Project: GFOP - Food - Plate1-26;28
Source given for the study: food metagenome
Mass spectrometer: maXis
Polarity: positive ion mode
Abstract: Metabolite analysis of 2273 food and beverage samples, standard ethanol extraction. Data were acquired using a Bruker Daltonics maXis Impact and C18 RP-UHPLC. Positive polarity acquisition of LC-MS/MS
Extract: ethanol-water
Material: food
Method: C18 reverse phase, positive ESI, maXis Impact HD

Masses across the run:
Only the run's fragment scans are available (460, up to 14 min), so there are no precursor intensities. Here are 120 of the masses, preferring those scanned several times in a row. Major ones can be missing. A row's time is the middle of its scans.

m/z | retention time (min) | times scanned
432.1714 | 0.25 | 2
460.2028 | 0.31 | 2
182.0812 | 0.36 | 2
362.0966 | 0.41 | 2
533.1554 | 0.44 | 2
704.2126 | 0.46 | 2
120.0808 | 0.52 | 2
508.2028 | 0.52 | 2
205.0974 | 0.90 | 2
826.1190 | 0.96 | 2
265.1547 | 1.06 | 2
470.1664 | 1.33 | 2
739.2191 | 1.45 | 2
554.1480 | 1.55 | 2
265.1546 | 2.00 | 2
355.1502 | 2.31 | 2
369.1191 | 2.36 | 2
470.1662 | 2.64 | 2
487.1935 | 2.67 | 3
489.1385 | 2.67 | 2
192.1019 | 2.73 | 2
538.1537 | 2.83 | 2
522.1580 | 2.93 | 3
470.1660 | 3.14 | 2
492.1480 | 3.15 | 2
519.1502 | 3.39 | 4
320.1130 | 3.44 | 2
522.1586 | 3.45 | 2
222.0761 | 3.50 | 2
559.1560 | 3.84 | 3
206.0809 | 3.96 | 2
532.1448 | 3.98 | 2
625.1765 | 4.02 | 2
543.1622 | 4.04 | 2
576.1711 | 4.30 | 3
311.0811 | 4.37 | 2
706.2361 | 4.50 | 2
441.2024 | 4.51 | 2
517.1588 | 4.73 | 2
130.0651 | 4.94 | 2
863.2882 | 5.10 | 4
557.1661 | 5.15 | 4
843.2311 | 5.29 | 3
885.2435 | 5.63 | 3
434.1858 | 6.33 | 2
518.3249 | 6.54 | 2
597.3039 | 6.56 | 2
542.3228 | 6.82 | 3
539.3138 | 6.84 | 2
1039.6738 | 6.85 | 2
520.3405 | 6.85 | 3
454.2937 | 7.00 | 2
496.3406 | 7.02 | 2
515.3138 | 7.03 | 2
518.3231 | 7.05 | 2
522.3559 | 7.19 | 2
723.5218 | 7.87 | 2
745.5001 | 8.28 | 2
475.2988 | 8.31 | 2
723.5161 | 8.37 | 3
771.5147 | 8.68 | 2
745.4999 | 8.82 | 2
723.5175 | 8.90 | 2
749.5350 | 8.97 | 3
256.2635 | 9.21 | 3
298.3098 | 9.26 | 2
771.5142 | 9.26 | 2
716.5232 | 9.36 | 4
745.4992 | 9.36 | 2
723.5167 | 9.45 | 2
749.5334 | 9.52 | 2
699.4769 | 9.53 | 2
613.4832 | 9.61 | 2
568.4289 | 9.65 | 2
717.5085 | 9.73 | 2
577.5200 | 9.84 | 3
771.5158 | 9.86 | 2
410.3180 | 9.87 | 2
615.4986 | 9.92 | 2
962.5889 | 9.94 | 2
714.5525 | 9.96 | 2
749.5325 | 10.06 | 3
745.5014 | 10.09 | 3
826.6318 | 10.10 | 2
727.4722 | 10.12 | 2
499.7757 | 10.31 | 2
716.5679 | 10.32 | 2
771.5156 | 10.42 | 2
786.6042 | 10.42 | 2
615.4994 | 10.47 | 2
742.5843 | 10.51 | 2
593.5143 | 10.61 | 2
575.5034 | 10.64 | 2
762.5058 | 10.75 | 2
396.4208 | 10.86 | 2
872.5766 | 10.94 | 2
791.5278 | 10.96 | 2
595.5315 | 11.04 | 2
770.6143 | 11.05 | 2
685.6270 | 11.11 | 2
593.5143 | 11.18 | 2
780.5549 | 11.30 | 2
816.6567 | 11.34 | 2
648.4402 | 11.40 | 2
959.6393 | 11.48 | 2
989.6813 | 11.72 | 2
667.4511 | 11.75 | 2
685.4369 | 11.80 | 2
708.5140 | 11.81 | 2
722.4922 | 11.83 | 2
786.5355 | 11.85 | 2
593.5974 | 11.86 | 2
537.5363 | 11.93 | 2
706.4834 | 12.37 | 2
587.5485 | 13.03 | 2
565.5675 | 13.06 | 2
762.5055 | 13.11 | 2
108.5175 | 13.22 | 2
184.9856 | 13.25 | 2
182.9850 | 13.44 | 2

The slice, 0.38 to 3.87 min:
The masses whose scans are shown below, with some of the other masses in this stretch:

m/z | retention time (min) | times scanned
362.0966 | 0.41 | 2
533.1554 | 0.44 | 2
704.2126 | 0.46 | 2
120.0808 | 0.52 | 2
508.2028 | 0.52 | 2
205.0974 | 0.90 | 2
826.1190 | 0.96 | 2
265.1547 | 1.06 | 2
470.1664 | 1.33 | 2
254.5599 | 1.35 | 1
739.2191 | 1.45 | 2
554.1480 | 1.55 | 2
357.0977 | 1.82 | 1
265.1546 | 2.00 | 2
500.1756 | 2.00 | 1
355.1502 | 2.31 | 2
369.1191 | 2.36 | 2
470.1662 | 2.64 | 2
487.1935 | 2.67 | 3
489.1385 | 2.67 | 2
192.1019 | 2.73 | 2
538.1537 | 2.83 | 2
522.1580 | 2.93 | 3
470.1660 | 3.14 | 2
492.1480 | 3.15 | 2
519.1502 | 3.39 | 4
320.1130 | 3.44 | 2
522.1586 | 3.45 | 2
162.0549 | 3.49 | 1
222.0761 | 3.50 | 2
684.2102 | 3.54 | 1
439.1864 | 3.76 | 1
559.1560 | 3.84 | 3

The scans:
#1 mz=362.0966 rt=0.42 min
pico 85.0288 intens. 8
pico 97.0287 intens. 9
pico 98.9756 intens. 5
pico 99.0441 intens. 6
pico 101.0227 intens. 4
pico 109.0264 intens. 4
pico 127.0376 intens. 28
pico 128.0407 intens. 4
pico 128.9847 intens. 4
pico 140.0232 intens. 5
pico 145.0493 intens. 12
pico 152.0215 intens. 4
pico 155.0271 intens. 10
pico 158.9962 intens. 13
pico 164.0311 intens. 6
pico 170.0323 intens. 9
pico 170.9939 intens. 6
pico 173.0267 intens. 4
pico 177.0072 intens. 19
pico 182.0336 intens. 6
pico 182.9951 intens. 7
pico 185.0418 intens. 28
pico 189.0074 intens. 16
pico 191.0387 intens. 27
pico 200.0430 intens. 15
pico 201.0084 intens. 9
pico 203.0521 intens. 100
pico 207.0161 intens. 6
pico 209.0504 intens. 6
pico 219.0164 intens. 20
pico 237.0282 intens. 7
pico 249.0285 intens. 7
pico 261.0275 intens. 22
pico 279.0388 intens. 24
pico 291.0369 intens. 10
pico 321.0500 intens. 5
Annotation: Mass differences fit C6H10O5 to 200.0430. Small ions: 99.0441 C5H7O2+, 97.0287 C5H5O2+, 85.0288 C4H5O2+.

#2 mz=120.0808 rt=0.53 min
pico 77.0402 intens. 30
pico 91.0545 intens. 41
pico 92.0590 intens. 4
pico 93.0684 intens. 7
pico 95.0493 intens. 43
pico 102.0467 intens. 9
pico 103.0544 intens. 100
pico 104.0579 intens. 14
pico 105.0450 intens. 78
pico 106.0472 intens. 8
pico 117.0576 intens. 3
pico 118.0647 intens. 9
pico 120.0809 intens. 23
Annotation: Composition C8H10N+; not identified further. Some main peaks are unassigned, so the spectrum may be mixed.

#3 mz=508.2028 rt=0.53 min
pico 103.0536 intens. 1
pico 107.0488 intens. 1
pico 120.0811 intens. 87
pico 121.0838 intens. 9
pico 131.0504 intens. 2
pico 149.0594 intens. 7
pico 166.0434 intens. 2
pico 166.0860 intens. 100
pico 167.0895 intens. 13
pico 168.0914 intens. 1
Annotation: Ion formula probably C21H34NO13+. This ion alone may not settle the call.
Peaks:
  166.0860: C9H12NO2+
  149.0594: C9H9O2+
  120.0811: C8H10N+

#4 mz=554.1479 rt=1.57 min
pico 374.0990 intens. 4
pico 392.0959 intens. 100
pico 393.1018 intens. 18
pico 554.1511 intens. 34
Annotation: Ion formula probably C22H29NNaO14+.
Peaks:
  554.1511: C22H29NNaO14+ (precursor)
  392.0959: C16H19NNaO9+

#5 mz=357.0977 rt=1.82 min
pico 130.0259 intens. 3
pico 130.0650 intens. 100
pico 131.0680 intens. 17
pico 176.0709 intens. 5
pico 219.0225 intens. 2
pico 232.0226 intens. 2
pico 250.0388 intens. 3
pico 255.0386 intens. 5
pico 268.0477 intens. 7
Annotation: Small ions: 130.0650 C9H8N+.

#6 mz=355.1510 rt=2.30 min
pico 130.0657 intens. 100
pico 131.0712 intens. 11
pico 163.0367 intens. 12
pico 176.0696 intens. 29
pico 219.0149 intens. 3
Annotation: Ion C16H23N2O7+, likely [M+NH4]+ of C16H19NO7; structure open. This scan alone may not settle the call.
Candidates for C16H19NO7 [M+NH4]+, with the chance of each:
  1-DL-(Indole-3-acetyl)-myo-inositol, O=C(Cc1c[nH]c2ccccc12)OC1C(O)C(O)C(O)C(O)C1O 0.43
  Iaa-glucose, O=C(Cc1c[nH]c2ccccc12)OC1OC(CO)C(O)C(O)C1O 0.03
  something else 0.54
Peaks:
  130.0657: C9H8N+

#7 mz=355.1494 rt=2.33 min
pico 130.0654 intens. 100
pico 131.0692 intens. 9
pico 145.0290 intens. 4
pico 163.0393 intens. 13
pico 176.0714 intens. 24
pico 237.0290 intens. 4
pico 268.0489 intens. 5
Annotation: [M+NH4]+ of C16H19NO7; a weak lead is 1-DL-(Indole-3-acetyl)-myo-inositol, O=C(Cc1c[nH]c2ccccc12)OC1C(O)C(O)C(O)C(O)C1O or something close to it. Likely class: Indoles and derivatives.
Candidates for C16H19NO7 [M+NH4]+, with the chance of each:
  1-DL-(Indole-3-acetyl)-myo-inositol, O=C(Cc1c[nH]c2ccccc12)OC1C(O)C(O)C(O)C(O)C1O 0.29
  Iaa-glucose, O=C(Cc1c[nH]c2ccccc12)OC1OC(CO)C(O)C(O)C1O 0.03
  something else 0.68
Peaks:
  176.0714: C10H10NO2+
  163.0393: C9H7O3+
  145.0290: C9H5O2+
  130.0654: C9H8N+

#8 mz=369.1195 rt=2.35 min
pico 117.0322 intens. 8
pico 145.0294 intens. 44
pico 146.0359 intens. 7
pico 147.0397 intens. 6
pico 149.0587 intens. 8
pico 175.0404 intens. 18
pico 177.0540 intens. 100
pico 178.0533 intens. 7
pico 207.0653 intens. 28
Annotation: Composition C17H21O9+; not identified further. This scan alone may not settle the call.
Peaks:
  207.0653: C11H11O4+
  177.0540: C10H9O3+
  145.0294: C9H5O2+

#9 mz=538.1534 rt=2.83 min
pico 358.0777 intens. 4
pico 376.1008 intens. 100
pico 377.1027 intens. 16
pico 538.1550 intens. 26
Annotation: Ion formula probably C22H29NNaO13+. This ion alone may not settle the call.
Peaks:
  538.1550: C22H29NNaO13+ (precursor)
  376.1008: C16H19NNaO8+

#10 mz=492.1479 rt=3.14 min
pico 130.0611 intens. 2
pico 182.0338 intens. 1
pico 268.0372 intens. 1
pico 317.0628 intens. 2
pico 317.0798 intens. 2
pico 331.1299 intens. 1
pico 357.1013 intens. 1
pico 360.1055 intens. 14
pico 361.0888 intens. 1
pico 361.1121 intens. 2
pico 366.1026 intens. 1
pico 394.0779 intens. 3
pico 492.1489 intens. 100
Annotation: Ion C21H27NNaO11+, likely [M+Na]+ of C21H27NO11; structure open.
Candidates for C21H27NO11 [M+Na]+, with the chance of each:
  O=C(Cc1c[nH]c2ccccc12)OC1C(O)C(O)C(OC2OCC(O)C(O)C2O)C(O)C1O 0.10
  something else 0.90
Peaks:
  492.1489: C21H27NNaO11+ (precursor)
  394.0779: C17H16NO10+
  366.1026: C13H20NO11+
  361.0888: C16H18NaO8+
  360.1055: C16H19NNaO7+
  317.0628: C14H14NaO7+

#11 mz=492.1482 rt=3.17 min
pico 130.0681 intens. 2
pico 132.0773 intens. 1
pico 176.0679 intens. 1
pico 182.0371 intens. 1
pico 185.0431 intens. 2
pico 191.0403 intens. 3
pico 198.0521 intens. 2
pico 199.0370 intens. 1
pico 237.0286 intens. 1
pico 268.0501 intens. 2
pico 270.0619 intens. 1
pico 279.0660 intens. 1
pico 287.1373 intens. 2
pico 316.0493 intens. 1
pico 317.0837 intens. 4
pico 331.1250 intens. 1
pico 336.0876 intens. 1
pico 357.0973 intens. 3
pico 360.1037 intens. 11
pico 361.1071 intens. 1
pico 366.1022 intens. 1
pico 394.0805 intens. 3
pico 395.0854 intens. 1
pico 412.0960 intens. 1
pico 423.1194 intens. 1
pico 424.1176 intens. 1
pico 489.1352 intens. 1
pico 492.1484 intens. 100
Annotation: Ion C21H27NNaO11+, likely [M+Na]+ of C21H27NO11; structure open. This scan alone may not settle the call.
Peaks:
  492.1484: C21H27NNaO11+ (precursor)
  357.0973: C19H17O7+
  336.0876: C19H14NO5+
  331.1250: C11H23O11+
  317.0837: C11H18NaO9+
  287.1373: C13H21NO6+•
  270.0619: C11H12NO7+
  199.0370: C10H8NaO3+
  198.0521: C10H9NNaO2+
  185.0431: C6H10NaO5+
  176.0679: C8H11NNaO2+

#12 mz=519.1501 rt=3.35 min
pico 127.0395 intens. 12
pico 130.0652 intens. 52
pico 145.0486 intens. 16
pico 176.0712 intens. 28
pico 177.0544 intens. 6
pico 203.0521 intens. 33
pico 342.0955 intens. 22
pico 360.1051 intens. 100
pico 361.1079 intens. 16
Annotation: Small ions: 130.0652 C9H8N+, 127.0395 C6H7O3+.

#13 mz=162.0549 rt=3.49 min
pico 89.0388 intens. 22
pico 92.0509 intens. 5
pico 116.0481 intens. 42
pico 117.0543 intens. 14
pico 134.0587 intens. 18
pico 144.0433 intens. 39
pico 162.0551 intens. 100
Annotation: Composition C9H8NO2+; not identified further. May be an in-source fragment.

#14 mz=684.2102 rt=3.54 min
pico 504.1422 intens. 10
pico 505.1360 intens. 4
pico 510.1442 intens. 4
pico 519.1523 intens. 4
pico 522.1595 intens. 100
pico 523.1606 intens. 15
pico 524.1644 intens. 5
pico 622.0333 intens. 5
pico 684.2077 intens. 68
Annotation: Candidate ion formulas, none certain: C25H38N3O19+ 0.12.

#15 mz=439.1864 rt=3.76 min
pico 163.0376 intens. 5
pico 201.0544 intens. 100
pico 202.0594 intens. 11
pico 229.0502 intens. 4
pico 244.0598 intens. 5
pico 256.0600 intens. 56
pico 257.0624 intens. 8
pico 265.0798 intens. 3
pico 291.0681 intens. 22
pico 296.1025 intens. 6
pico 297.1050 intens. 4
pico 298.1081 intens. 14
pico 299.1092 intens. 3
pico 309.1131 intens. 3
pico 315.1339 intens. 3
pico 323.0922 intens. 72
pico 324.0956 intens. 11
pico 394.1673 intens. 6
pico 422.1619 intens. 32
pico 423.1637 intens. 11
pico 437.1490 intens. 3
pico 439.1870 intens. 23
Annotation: Ion C24H27N2O6+, likely [M+H]+ of C24H26N2O6; structure open.
Peaks:
  439.1870: C24H27N2O6+ (precursor)
  323.0922: C19H15O5+
  298.1081: C17H16NO4+
  256.0600: C14H10NO4+
  244.0598: C13H10NO4+
  229.0502: C13H9O4+
  201.0544: C12H9O3+

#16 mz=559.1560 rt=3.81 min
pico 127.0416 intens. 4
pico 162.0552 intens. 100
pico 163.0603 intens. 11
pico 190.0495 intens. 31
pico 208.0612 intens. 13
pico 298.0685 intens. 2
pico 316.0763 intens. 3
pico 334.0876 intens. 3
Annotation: Candidate ion formulas, none certain: C26H27N2O12+ 0.53; C18H33N4O12P2+ 0.08. Assuming C26H27N2O12+: fragment formulas: 208.0612 C10H10NO4+, 190.0495 C10H8NO3+, 162.0552 C9H8NO2+.

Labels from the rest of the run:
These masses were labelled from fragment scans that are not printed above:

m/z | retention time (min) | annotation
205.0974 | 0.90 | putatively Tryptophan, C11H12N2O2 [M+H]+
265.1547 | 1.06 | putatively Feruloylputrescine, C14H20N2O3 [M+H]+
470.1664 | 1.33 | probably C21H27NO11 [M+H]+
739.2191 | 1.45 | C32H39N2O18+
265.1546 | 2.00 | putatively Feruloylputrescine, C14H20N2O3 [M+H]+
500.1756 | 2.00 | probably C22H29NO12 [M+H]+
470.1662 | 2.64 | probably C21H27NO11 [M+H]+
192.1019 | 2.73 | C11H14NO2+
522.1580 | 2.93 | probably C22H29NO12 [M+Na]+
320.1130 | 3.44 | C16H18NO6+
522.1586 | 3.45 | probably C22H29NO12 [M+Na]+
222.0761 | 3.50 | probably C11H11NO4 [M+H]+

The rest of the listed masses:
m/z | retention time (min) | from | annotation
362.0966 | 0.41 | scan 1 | unknown
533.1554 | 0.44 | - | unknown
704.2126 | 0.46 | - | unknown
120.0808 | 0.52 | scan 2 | probably C8H10N+ (the spectrum may be mixed)
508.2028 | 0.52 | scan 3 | tentatively C21H34NO13+
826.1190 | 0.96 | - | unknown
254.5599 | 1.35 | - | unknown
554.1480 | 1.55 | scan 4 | tentatively C22H29NNaO14+
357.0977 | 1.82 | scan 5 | unknown
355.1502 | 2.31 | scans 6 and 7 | tentatively 1-DL-(Indole-3-acetyl)-myo-inositol or an isomer, C16H19NO7 [M+NH4]+
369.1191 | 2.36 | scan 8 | probably C17H21O9+
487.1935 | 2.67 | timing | probably [M+NH4]+ of the molecule that gives 470.1662 (C21H27NO11)
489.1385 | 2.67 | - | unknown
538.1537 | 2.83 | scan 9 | tentatively C22H29NNaO13+
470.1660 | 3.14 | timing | probably [M+H]+ of the molecule that gives 492.1480 (C21H27NO11)
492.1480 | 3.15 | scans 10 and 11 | probably C21H27NO11 [M+Na]+
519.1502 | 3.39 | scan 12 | unknown
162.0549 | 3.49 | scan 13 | probably C9H8NO2+
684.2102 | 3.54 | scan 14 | unknown
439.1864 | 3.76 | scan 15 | probably C24H26N2O6 [M+H]+
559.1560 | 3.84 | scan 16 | unknown

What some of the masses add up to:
- At 2.64 min, 2 masses probably come from one molecule, C21H27NO11: 470.1662 [M+H]+ and 487.1935 [M+NH4]+.
- At 3.15 min, 2 masses probably come from one molecule, C21H27NO11: 492.1480 [M+Na]+ and 470.1660 [M+H]+.